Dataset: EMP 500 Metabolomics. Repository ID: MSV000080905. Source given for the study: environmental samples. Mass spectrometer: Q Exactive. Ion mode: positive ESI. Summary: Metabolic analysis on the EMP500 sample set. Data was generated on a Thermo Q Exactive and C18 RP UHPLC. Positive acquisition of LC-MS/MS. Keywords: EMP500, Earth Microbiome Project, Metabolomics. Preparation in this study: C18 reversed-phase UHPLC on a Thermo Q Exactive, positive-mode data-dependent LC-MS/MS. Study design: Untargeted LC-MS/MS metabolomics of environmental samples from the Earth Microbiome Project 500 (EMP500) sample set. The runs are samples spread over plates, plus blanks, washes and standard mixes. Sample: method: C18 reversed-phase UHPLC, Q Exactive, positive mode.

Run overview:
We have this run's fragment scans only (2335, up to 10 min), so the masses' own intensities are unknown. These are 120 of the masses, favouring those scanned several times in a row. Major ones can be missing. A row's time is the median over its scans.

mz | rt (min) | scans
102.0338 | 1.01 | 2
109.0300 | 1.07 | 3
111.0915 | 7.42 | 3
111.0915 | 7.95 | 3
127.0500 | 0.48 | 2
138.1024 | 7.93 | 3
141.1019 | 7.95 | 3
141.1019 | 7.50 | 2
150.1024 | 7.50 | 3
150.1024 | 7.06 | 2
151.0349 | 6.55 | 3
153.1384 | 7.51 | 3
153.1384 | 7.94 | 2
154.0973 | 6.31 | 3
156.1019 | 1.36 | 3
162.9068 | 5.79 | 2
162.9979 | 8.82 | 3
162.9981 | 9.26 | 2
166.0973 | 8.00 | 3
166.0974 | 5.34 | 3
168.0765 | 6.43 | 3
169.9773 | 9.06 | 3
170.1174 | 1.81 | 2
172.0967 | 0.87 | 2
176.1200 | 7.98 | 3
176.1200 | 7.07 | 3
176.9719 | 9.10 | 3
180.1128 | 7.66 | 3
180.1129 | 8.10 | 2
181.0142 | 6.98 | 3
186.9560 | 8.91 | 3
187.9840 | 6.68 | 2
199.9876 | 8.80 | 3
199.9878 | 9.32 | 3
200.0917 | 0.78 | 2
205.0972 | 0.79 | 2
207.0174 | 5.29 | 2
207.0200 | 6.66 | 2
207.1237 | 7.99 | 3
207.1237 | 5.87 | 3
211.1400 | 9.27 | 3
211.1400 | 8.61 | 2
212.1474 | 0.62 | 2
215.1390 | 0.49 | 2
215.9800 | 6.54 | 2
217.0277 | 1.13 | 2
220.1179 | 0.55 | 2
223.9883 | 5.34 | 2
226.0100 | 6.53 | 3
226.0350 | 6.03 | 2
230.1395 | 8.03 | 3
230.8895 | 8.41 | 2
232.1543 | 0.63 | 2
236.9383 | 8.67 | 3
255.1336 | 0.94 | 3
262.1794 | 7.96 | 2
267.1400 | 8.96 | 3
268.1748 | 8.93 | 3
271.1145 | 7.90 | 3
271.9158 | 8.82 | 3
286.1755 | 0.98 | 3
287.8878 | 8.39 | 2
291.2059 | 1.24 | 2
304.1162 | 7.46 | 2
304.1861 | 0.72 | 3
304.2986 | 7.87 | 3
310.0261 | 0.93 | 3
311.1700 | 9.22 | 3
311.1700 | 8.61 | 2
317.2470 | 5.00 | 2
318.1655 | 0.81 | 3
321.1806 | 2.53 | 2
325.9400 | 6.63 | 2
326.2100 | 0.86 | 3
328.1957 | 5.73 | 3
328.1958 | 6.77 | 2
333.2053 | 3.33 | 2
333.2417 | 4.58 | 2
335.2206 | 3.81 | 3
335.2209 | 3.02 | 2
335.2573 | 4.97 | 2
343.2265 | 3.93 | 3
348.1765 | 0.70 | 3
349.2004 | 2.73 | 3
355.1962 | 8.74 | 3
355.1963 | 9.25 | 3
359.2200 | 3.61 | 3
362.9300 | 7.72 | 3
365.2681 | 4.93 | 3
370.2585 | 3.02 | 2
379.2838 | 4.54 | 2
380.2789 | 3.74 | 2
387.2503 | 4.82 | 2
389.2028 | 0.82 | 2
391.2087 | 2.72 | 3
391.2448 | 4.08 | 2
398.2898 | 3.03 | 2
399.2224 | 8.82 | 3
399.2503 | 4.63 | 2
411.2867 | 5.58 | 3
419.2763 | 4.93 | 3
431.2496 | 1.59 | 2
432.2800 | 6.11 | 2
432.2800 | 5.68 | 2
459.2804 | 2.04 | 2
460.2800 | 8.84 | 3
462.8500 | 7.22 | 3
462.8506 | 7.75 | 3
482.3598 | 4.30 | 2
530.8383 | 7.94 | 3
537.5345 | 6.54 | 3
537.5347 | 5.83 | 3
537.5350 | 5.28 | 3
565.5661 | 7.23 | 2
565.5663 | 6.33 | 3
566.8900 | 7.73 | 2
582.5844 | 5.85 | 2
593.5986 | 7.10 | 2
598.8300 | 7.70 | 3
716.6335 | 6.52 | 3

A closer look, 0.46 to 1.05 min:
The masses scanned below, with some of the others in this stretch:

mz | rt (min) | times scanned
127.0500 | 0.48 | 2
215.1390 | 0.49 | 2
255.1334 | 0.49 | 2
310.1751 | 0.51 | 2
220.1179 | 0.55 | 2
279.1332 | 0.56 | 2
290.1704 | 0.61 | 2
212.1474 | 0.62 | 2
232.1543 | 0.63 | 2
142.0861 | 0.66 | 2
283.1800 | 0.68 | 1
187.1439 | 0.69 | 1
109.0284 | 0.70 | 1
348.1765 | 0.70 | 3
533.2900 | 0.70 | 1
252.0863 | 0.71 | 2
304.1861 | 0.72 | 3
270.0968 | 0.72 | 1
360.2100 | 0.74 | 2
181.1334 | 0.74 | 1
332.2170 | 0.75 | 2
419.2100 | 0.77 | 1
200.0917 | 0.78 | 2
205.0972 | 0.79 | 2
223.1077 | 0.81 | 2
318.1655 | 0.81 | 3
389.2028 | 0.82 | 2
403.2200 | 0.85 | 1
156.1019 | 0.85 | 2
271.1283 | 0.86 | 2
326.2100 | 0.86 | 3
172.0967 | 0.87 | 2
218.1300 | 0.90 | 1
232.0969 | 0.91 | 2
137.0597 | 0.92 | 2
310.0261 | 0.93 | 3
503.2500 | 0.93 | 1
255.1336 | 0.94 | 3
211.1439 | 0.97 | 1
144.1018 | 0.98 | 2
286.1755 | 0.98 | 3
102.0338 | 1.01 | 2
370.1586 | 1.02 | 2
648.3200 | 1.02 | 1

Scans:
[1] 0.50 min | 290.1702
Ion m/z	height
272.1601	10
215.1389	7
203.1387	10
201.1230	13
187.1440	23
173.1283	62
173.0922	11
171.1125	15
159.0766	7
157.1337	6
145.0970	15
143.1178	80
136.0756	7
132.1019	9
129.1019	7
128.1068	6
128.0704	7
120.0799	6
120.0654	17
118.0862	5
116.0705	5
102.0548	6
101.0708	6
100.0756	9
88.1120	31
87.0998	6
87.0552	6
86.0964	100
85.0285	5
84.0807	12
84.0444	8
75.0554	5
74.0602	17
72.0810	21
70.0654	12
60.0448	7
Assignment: Ion C12H24N3O5+, likely [M+H]+ of C12H23N3O5; structure open. Confidence 0.96.
Assigned peaks: 60.0448 C2H6NO+; 70.0654 C4H8N+; 72.0810 C4H10N+; 74.0602 C3H8NO+; 75.0554 C2H7N2O+; 84.0444 C4H6NO+; 84.0807 C5H10N+; 85.0285 C4H5O2+; 86.0964 C5H12N+; 87.0552 C3H7N2O+; 88.1120 C5H14N+; 100.0756 C5H10NO+; 101.0708 C4H9N2O+; 102.0548 C4H8NO2+; 116.0705 C5H10NO2+; 118.0862 C5H12NO2+; 120.0654 C4H10NO3+; 120.0799 C8H10N+; 128.0704 C6H10NO2+; 128.1068 C7H14NO+; 129.1019 C6H13N2O+; 132.1019 C6H14NO2+; 136.0756 C8H10NO+; 143.1178 C7H15N2O+; 145.0970 C6H13N2O2+; 157.1337 C8H17N2O+; 159.0766 C6H11N2O3+; 171.1125 C8H15N2O2+; 173.0922 C7H13N2O3+; 173.1283 C8H17N2O2+; 187.1440 C9H19N2O2+; 201.1230 C9H17N2O3+ (loss of C3H7NO2); 203.1387 C9H19N2O3+ (loss of C3H5NO2); 215.1389 C10H19N2O3+ (loss of C2H5NO2); 272.1601 C12H22N3O4+ (loss of H2O)
Structure candidates for C12H23N3O5 [M+H]+, most likely first: Gly-Ile-Thr, CCC(C)C(NC(=O)CN)C(=O)NC(C(=O)O)C(C)O 23%; Gly-Leu-Thr, CC(C)CC(NC(=O)CN)C(=O)NC(C(=O)O)C(C)O 5%; other 72%

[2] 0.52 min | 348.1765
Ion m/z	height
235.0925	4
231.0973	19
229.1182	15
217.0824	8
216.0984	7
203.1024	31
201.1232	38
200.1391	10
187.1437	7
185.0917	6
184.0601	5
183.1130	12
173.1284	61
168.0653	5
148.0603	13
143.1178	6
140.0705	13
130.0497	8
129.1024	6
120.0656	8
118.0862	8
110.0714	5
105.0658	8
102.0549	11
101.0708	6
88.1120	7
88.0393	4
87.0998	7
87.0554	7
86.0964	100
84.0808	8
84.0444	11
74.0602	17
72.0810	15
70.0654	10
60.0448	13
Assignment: Ion C14H26N3O7+, likely [M+H]+ of C14H25N3O7; structure open. Confidence 1.00. Likely class: Polypeptides.
Assigned peaks: 60.0448 C2H6NO+; 70.0654 C4H8N+; 72.0810 C4H10N+; 74.0602 C3H8NO+; 84.0444 C4H6NO+; 84.0808 C5H10N+; 86.0964 C5H12N+; 87.0554 C3H7N2O+; 88.0393 C3H6NO2+; 88.1120 C5H14N+; 101.0708 C4H9N2O+; 102.0549 C4H8NO2+; 105.0658 C3H9N2O2+; 110.0714 C5H8N3+; 118.0862 C5H12NO2+; 120.0656 C4H10NO3+; 129.1024 C6H13N2O+; 130.0497 C5H8NO3+; 140.0705 C7H10NO2+; 143.1178 C7H15N2O+; 148.0603 C5H10NO4+; 168.0653 C8H10NO3+; 173.1284 C8H17N2O2+; 183.1130 C9H15N2O2+; 184.0601 C8H10NO4+; 185.0917 C8H13N2O3+; 187.1437 C9H19N2O2+; 200.1391 C9H18N3O2+; 201.1232 C9H17N2O3+; 203.1024 C8H15N2O4+; 216.0984 C8H14N3O4+; 217.0824 C8H13N2O5+; 229.1182 C10H17N2O4+; 231.0973 C9H15N2O5+; 235.0925 C8H15N2O6+
Structure candidates for C14H25N3O7 [M+H]+, most likely first: Leu-Ser-Glu, CC(C)CC(N)C(=O)NC(CO)C(=O)NC(CCC(=O)O)C(=O)O 14%; other 86%

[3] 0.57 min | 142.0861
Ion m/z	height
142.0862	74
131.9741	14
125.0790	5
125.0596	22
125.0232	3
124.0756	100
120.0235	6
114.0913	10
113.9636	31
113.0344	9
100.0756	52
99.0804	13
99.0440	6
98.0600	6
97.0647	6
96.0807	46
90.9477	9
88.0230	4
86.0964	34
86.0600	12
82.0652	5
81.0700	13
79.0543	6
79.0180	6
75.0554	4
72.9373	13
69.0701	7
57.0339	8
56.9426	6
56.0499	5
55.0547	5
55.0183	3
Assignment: The ion is C7H12NO2+. Confidence 0.99.
Assigned peaks: 55.0547 C4H7+ (loss of C3H5NO2); 56.0499 C3H6N+ (loss of C4H6O2); 57.0339 C3H5O+ (loss of C4H7NO); 69.0701 C5H9+ (loss of C2H3NO2); 79.0180 C5H3O+; 79.0543 C6H7+ (loss of CH5NO2); 81.0700 C6H9+ (loss of CH3NO2); 82.0652 C5H8N+ (loss of C2H4O2); 86.0600 C4H8NO+ (loss of C3H4O); 86.0964 C5H12N+ (loss of C2O2); 96.0807 C6H10N+ (loss of CH2O2); 97.0647 C6H9O+ (loss of CH3NO); 98.0600 C5H8NO+ (loss of C2H4O); 99.0440 C5H7O2+ (loss of C2H5N); 99.0804 C6H11O+ (loss of HNCO); 100.0756 C5H10NO+ (loss of C2H2O); 114.0913 C6H12NO+ (loss of CO); 124.0756 C7H10NO+ (loss of H2O); 125.0596 C7H9O2+ (loss of NH3); 142.0862 C7H12NO2+ precursor

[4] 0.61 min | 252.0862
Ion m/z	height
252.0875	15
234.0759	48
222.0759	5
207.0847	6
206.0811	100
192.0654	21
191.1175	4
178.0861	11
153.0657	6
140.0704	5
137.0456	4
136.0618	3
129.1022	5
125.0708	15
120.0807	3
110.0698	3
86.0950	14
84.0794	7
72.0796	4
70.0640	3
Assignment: Ion C12H14NO5+, likely [M+H]+ of C12H13NO5; structure open. Confidence 0.97.
Assigned peaks: 140.0704 C7H10NO2+; 178.0861 C10H12NO2+ (loss of C2H2O3); 192.0654 C10H10NO3+ (loss of C2H4O2); 206.0811 C11H12NO3+ (loss of CH2O2); 222.0759 C11H12NO4+ (loss of CH2O); 234.0759 C12H12NO4+ (loss of H2O); 252.0875 C12H14NO5+ precursor

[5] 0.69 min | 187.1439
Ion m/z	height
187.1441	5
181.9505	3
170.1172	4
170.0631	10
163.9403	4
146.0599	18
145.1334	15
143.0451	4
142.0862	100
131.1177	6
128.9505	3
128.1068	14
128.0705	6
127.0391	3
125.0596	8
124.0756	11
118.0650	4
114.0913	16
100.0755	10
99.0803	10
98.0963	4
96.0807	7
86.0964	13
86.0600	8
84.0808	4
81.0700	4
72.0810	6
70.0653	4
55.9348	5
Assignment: The ion is C9H19N2O2+. Confidence 1.00.
Assigned peaks: 72.0810 C4H10N+; 81.0700 C6H9+; 86.0600 C4H8NO+; 86.0964 C5H12N+; 96.0807 C6H10N+ (loss of C3H9NO2); 99.0803 C6H11O+ (loss of C3H8N2O); 100.0755 C5H10NO+ (loss of C4H9NO); 114.0913 C6H12NO+ (loss of C3H7NO); 124.0756 C7H10NO+; 128.0705 C6H10NO2+ (loss of C3H9N); 128.1068 C7H14NO+ (loss of C2H5NO); 131.1177 C6H15N2O+ (loss of C3H4O); 142.0862 C7H12NO2+ (loss of C2H7N); 145.1334 C7H17N2O+ (loss of C2H2O); 170.1172 C9H16NO2+ (loss of NH3); 187.1441 C9H19N2O2+ precursor

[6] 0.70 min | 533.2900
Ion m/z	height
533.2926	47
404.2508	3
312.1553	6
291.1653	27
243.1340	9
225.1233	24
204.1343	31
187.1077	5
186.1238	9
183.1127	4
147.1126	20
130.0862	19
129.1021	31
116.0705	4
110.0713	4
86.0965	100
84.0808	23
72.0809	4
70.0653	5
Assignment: Formula candidates: C26H41N6O4S+ 0.11. Fragments with one fitting formula: 147.1126 C6H15N2O2+, 130.0862 C6H12NO2+, 86.0965 C5H12N+, 84.0808 C5H10N+, 70.0653 C4H8N+. Possible markers: 86.0965 (leucine or isoleucine immonium), 84.0808 (lysine or pipecolate immonium).

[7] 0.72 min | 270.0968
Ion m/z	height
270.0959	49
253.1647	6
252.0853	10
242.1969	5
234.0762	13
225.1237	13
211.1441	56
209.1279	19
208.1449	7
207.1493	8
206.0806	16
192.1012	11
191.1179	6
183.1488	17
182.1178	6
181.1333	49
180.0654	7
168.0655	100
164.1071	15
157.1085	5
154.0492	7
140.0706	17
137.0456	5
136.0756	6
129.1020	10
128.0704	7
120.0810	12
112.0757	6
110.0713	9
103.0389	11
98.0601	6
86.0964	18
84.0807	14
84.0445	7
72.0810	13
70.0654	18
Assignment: Best ion formula, uncertain: C12H16NO6+. Confidence 0.61.
Assigned peaks: 70.0654 C4H8N+; 72.0810 C4H10N+; 84.0445 C4H6NO+; 84.0807 C5H10N+; 86.0964 C5H12N+; 98.0601 C5H8NO+; 103.0389 C4H7O3+; 112.0757 C6H10NO+; 120.0810 C8H10N+; 128.0704 C6H10NO2+; 136.0756 C8H10NO+; 140.0706 C7H10NO2+; 154.0492 C7H8NO3+; 164.1071 C10H14NO+; 168.0655 C8H10NO3+; 180.0654 C9H10NO3+ (loss of C3H6O3); 182.1178 C10H16NO2+ (loss of C2O4); 192.1012 C11H14NO2+ (loss of CH2O4); 206.0806 C11H12NO3+ (loss of CH2O2 + H2O); 234.0762 C12H12NO4+ (loss of 2 H2O); 252.0853 C12H14NO5+ (loss of H2O); 270.0959 C12H16NO6+ precursor

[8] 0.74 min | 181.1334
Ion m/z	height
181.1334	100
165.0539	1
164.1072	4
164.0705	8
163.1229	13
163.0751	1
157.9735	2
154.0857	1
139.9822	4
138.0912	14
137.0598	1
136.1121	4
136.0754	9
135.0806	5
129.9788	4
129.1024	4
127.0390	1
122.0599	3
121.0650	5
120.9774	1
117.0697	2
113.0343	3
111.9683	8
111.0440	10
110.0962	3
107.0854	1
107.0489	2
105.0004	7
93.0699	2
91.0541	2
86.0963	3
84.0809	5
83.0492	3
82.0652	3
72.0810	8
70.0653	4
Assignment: Ion C10H17N2O+, likely [M+H]+ of C10H16N2O; structure open. Confidence 0.80.
Assigned peaks: 70.0653 C4H8N+; 72.0810 C4H10N+; 82.0652 C5H8N+ (loss of C5H9NO); 83.0492 C5H7O+ (loss of C5H10N2); 84.0809 C5H10N+ (loss of C5H7NO); 86.0963 C5H12N+ (loss of C5H5NO); 91.0541 C7H7+ (loss of C3H10N2O); 93.0699 C7H9+ (loss of C3H8N2O); 107.0489 C7H7O+ (loss of C3H10N2); 107.0854 C8H11+ (loss of C2H6N2O); 110.0962 C7H12N+ (loss of C3H5NO); 117.0697 C9H9+; 121.0650 C8H9O+ (loss of C2H8N2); 122.0599 C7H8NO+ (loss of C3H9N); 129.1024 C6H13N2O+ (loss of C4H4); 135.0806 C9H11O+ (loss of CH6N2); 136.0754 C8H10NO+ (loss of C2H7N); 136.1121 C9H14N+ (loss of CH3NO); 138.0912 C8H12NO+ (loss of C2H5N); 163.1229 C10H15N2+ (loss of H2O); 164.1072 C10H14NO+ (loss of NH3); 181.1334 C10H17N2O+ precursor

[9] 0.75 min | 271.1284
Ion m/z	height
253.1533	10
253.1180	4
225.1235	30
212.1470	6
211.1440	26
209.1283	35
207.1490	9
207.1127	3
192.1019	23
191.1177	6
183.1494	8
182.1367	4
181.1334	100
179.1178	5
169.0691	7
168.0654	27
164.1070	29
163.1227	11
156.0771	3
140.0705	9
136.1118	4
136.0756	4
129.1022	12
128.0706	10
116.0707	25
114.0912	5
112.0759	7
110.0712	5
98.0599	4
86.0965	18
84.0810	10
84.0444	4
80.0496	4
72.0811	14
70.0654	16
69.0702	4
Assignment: The ion is C12H19N2O5+. Confidence 0.98.
Assigned peaks: 70.0654 C4H8N+; 72.0811 C4H10N+; 84.0810 C5H10N+; 86.0965 C5H12N+; 112.0759 C6H10NO+; 114.0912 C6H12NO+; 116.0707 C5H10NO2+; 128.0706 C6H10NO2+; 129.1022 C6H13N2O+; 136.0756 C8H10NO+; 140.0705 C7H10NO2+; 163.1227 C10H15N2+; 164.1070 C10H14NO+; 168.0654 C8H10NO3+; 179.1178 C10H15N2O+ (loss of C2H4O4); 181.1334 C10H17N2O+ (loss of C2H2O4); 183.1494 C10H19N2O+ (loss of C2O4); 191.1177 C11H15N2O+ (loss of CH4O4); 192.1019 C11H14NO2+ (loss of CH5NO3); 209.1283 C11H17N2O2+ (loss of CH2O3); 225.1235 C11H17N2O3+ (loss of CH2O2); 253.1180 C12H17N2O4+ (loss of H2O)

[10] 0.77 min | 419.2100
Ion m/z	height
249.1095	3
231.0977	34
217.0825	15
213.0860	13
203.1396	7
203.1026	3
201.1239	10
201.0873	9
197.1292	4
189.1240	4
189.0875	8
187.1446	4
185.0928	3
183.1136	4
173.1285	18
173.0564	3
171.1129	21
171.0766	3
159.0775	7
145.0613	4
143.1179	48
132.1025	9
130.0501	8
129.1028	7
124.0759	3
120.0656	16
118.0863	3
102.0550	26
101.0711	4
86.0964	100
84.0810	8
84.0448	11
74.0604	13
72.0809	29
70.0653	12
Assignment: Ion C17H31N4O8+, likely [M+H]+ of C17H30N4O8; structure open. Confidence 0.94.
Assigned peaks: 70.0653 C4H8N+; 72.0809 C4H10N+; 74.0604 C3H8NO+; 84.0448 C4H6NO+; 84.0810 C5H10N+; 86.0964 C5H12N+; 101.0711 C4H9N2O+; 102.0550 C4H8NO2+; 120.0656 C4H10NO3+; 129.1028 C6H13N2O+; 130.0501 C5H8NO3+; 132.1025 C6H14NO2+; 143.1179 C7H15N2O+; 171.1129 C8H15N2O2+; 173.1285 C8H17N2O2+; 189.0875 C7H13N2O4+; 201.0873 C8H13N2O4+; 201.1239 C9H17N2O3+; 203.1396 C9H19N2O3+; 213.0860 C9H13N2O4+; 217.0825 C8H13N2O5+; 231.0977 C9H15N2O5+

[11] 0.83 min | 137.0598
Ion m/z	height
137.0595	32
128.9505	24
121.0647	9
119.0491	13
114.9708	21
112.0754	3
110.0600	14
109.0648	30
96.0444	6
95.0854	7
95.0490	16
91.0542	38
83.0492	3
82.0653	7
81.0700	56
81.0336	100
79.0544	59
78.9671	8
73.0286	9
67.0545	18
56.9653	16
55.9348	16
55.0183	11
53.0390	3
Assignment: The ion is C8H9O2+. Confidence 1.00.
Assigned peaks: 55.0183 C3H3O+ (loss of C5H6O); 67.0545 C5H7+ (loss of C3H2O2); 73.0286 C3H5O2+ (loss of C5H4); 79.0544 C6H7+ (loss of C2H2O2); 81.0336 C5H5O+ (loss of C3H4O); 81.0700 C6H9+ (loss of C2O2); 91.0542 C7H7+ (loss of CH2O2); 95.0490 C6H7O+ (loss of C2H2O); 109.0648 C7H9O+ (loss of CO); 119.0491 C8H7O+ (loss of H2O); 137.0595 C8H9O2+ precursor
Structure candidates, most likely first: alpha-Methyl-2-furanacrolein, CC(C=O)=Cc1ccco1 as [M+H]+ 12%; Furfuryl propionate, CCC(=O)OCc1ccco1 as [M+H-H2O]+ 4%; 3-(3-Furanyl)-2-methyl-2-propenal, CC(C=O)=Cc1ccoc1 as [M+H]+ 3%; other 81%

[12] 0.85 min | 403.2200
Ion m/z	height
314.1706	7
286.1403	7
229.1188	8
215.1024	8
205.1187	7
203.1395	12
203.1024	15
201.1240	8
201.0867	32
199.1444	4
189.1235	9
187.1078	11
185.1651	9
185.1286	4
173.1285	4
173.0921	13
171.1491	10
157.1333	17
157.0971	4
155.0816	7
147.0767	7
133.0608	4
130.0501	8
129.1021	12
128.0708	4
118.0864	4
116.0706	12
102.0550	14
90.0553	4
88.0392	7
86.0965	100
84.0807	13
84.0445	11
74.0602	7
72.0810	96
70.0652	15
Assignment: Ion C17H31N4O7+, likely [M+H]+ of C17H30N4O7; structure open. Confidence 0.96.
Assigned peaks: 70.0652 C4H8N+; 72.0810 C4H10N+; 74.0602 C3H8NO+; 84.0445 C4H6NO+; 84.0807 C5H10N+; 86.0965 C5H12N+; 88.0392 C3H6NO2+; 90.0553 C3H8NO2+; 102.0550 C4H8NO2+; 116.0706 C5H10NO2+; 118.0864 C5H12NO2+; 128.0708 C6H10NO2+; 129.1021 C6H13N2O+; 130.0501 C5H8NO3+; 147.0767 C5H11N2O3+; 155.0816 C7H11N2O2+; 157.0971 C7H13N2O2+; 157.1333 C8H17N2O+; 171.1491 C9H19N2O+; 173.0921 C7H13N2O3+; 185.1286 C9H17N2O2+; 185.1651 C10H21N2O+; 187.1078 C8H15N2O3+; 189.1235 C8H17N2O3+; 199.1444 C10H19N2O2+; 201.0867 C8H13N2O4+; 201.1240 C9H17N2O3+; 203.1024 C8H15N2O4+; 203.1395 C9H19N2O3+; 205.1187 C8H17N2O4+; 215.1024 C9H15N2O4+; 229.1188 C10H17N2O4+; 286.1403 C12H20N3O5+; 314.1706 C14H24N3O5+ (loss of C3H7NO2)

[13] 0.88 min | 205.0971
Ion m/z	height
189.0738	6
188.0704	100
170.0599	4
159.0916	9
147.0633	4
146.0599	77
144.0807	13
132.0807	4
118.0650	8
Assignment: Putatively Tryptophan (C11H12N2O2, [M+H]+): NC(Cc1c[nH]c2ccccc12)C(=O)O Could also be O=C(O)CNCc1c[nH]c2ccccc12.
Assigned peaks: 118.0650 C8H8N+ (loss of C3H5NO2); 132.0807 C9H10N+ (loss of C2H3NO2); 144.0807 C10H10N+ (loss of CH3NO2); 146.0599 C9H8NO+ (loss of C2H5NO); 159.0916 C10H11N2+ (loss of CH2O2); 170.0599 C11H8NO+ (loss of H2O + NH3); 188.0704 C11H10NO2+ (loss of NH3)

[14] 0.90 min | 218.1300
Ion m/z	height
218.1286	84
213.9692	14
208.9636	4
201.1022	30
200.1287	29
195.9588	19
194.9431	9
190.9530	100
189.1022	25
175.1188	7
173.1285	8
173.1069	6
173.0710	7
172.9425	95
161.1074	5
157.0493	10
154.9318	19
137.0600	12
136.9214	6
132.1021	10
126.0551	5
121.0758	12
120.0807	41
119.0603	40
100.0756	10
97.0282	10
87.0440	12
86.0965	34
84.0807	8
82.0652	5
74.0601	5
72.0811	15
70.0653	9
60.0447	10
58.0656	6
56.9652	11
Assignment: Fragments with one fitting formula: 173.1069 C11H13N2+, 161.1074 C10H13N2+, 121.0758 C7H9N2+, 120.0807 C8H10N+, 119.0603 C7H7N2+, 86.0965 C5H12N+, 84.0807 C5H10N+, 82.0652 C5H8N+, 72.0811 C4H10N+, 70.0653 C4H8N+, 60.0447 C2H6NO+, 58.0656 C3H8N+. Possible markers: 120.0807 (phenylalanine immonium), 86.0965 (leucine or isoleucine immonium).

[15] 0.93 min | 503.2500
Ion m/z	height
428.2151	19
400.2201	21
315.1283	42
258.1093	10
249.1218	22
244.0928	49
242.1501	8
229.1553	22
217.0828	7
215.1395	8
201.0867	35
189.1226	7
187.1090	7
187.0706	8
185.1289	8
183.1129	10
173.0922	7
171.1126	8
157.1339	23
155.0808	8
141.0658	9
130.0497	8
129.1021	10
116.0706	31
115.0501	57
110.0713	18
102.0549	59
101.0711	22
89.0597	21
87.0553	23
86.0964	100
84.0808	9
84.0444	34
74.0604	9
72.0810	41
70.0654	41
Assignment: Fragments with one fitting formula: 173.0922 C7H13N2O3+, 157.1339 C8H17N2O+, 141.0658 C6H9N2O2+, 130.0497 C5H8NO3+, 116.0706 C5H10NO2+, 115.0501 C4H7N2O2+, 102.0549 C4H8NO2+, 101.0711 C4H9N2O+, 89.0597 C4H9O2+, 87.0553 C3H7N2O+, 86.0964 C5H12N+, 84.0808 C5H10N+, 84.0444 C4H6NO+, 74.0604 C3H8NO+, 72.0810 C4H10N+, 70.0654 C4H8N+. Possible markers: 89.0597 (polyethylene glycol unit), 86.0964 (leucine or isoleucine immonium), 84.0444 (glutamate or glutamine fragment).

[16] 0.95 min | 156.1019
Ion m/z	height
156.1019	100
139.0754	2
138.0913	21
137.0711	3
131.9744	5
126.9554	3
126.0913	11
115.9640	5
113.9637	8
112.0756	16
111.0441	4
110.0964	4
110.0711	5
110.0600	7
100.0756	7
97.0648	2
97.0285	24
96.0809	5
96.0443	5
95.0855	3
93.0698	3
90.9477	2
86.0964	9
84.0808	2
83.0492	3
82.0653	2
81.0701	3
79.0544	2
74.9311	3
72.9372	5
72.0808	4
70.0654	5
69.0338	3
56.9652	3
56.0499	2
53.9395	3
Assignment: The ion is C8H14NO2+. Confidence 0.94.
Assigned peaks: 56.0499 C3H6N+; 69.0338 C4H5O+ (loss of C4H9NO); 70.0654 C4H8N+ (loss of C4H6O2); 72.0808 C4H10N+ (loss of C4H4O2); 79.0544 C6H7+ (loss of C2H7NO2); 81.0701 C6H9+ (loss of C2H5NO2); 82.0653 C5H8N+ (loss of C3H6O2); 83.0492 C5H7O+ (loss of C3H7NO); 84.0808 C5H10N+ (loss of C3H4O2); 86.0964 C5H12N+ (loss of C3H2O2); 93.0698 C7H9+ (loss of CH5NO2); 95.0855 C7H11+ (loss of CH3NO2); 96.0443 C5H6NO+ (loss of C3H8O); 96.0809 C6H10N+ (loss of C2H4O2); 97.0285 C5H5O2+ (loss of C3H9N); 97.0648 C6H9O+ (loss of C2H5NO); 100.0756 C5H10NO+ (loss of C3H4O); 110.0600 C6H8NO+ (loss of C2H6O); 110.0964 C7H12N+ (loss of CH2O2); 111.0441 C6H7O2+ (loss of C2H7N); 112.0756 C6H10NO+ (loss of C2H4O); 126.0913 C7H12NO+ (loss of CH2O); 138.0913 C8H12NO+ (loss of H2O); 139.0754 C8H11O2+ (loss of NH3); 156.1019 C8H14NO2+ precursor

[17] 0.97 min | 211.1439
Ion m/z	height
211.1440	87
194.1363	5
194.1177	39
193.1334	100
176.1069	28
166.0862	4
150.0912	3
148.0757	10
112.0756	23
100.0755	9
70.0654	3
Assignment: The ion is C11H19N2O2+. Confidence 1.00.
Assigned peaks: 100.0755 C5H10NO+; 112.0756 C6H10NO+ (loss of C5H9NO); 148.0757 C9H10NO+; 176.1069 C11H14NO+ (loss of H2O + NH3); 193.1334 C11H17N2O+ (loss of H2O); 194.1177 C11H16NO2+ (loss of NH3); 211.1440 C11H19N2O2+ precursor

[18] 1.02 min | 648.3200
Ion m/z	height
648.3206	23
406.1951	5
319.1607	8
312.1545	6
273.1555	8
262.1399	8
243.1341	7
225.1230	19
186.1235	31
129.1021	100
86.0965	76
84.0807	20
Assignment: Fragments with one fitting formula: 86.0965 C5H12N+, 84.0807 C5H10N+. Possible markers: 86.0965 (leucine or isoleucine immonium), 84.0807 (lysine or pipecolate immonium).

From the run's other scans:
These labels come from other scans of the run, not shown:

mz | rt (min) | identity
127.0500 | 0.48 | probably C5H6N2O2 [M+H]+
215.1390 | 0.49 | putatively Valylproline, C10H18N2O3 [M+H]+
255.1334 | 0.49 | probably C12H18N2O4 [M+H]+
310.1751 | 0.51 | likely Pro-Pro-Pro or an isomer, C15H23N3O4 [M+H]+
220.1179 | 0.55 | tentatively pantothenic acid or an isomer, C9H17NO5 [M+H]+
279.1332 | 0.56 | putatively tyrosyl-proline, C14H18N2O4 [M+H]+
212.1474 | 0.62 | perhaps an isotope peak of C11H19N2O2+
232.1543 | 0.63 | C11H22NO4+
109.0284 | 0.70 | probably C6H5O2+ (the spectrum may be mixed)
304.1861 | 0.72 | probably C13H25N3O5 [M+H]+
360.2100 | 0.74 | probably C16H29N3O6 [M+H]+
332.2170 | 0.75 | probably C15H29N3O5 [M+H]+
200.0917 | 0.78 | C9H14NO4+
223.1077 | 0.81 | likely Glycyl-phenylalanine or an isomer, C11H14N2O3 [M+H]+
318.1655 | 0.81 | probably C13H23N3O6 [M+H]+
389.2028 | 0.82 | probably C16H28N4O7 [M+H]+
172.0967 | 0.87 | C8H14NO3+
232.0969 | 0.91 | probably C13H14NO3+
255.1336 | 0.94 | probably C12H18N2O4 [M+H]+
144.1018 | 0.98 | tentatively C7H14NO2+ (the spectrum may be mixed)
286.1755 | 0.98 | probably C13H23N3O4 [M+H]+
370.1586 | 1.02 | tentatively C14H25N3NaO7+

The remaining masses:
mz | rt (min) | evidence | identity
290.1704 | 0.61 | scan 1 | probably C12H23N3O5 [M+H]+
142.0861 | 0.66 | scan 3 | C7H12NO2+
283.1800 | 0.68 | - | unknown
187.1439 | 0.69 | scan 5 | C9H19N2O2+
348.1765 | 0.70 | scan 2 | probably C14H25N3O7 [M+H]+
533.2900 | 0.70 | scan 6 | unknown
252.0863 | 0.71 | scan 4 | probably C12H13NO5 [M+H]+
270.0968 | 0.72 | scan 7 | tentatively C12H16NO6+
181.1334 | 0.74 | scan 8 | probably C10H16N2O [M+H]+
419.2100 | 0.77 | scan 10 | probably C17H30N4O8 [M+H]+
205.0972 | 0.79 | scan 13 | putatively Tryptophan or an isomer, C11H12N2O2 [M+H]+
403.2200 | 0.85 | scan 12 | probably C17H30N4O7 [M+H]+
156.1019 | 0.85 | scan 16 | C8H14NO2+
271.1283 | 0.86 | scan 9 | C12H19N2O5+
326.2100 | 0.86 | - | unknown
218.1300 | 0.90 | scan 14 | unknown
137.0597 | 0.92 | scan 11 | C8H9O2+
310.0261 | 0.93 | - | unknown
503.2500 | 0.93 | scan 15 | unknown
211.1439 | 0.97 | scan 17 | C11H19N2O2+
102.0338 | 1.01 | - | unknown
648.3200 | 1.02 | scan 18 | unknown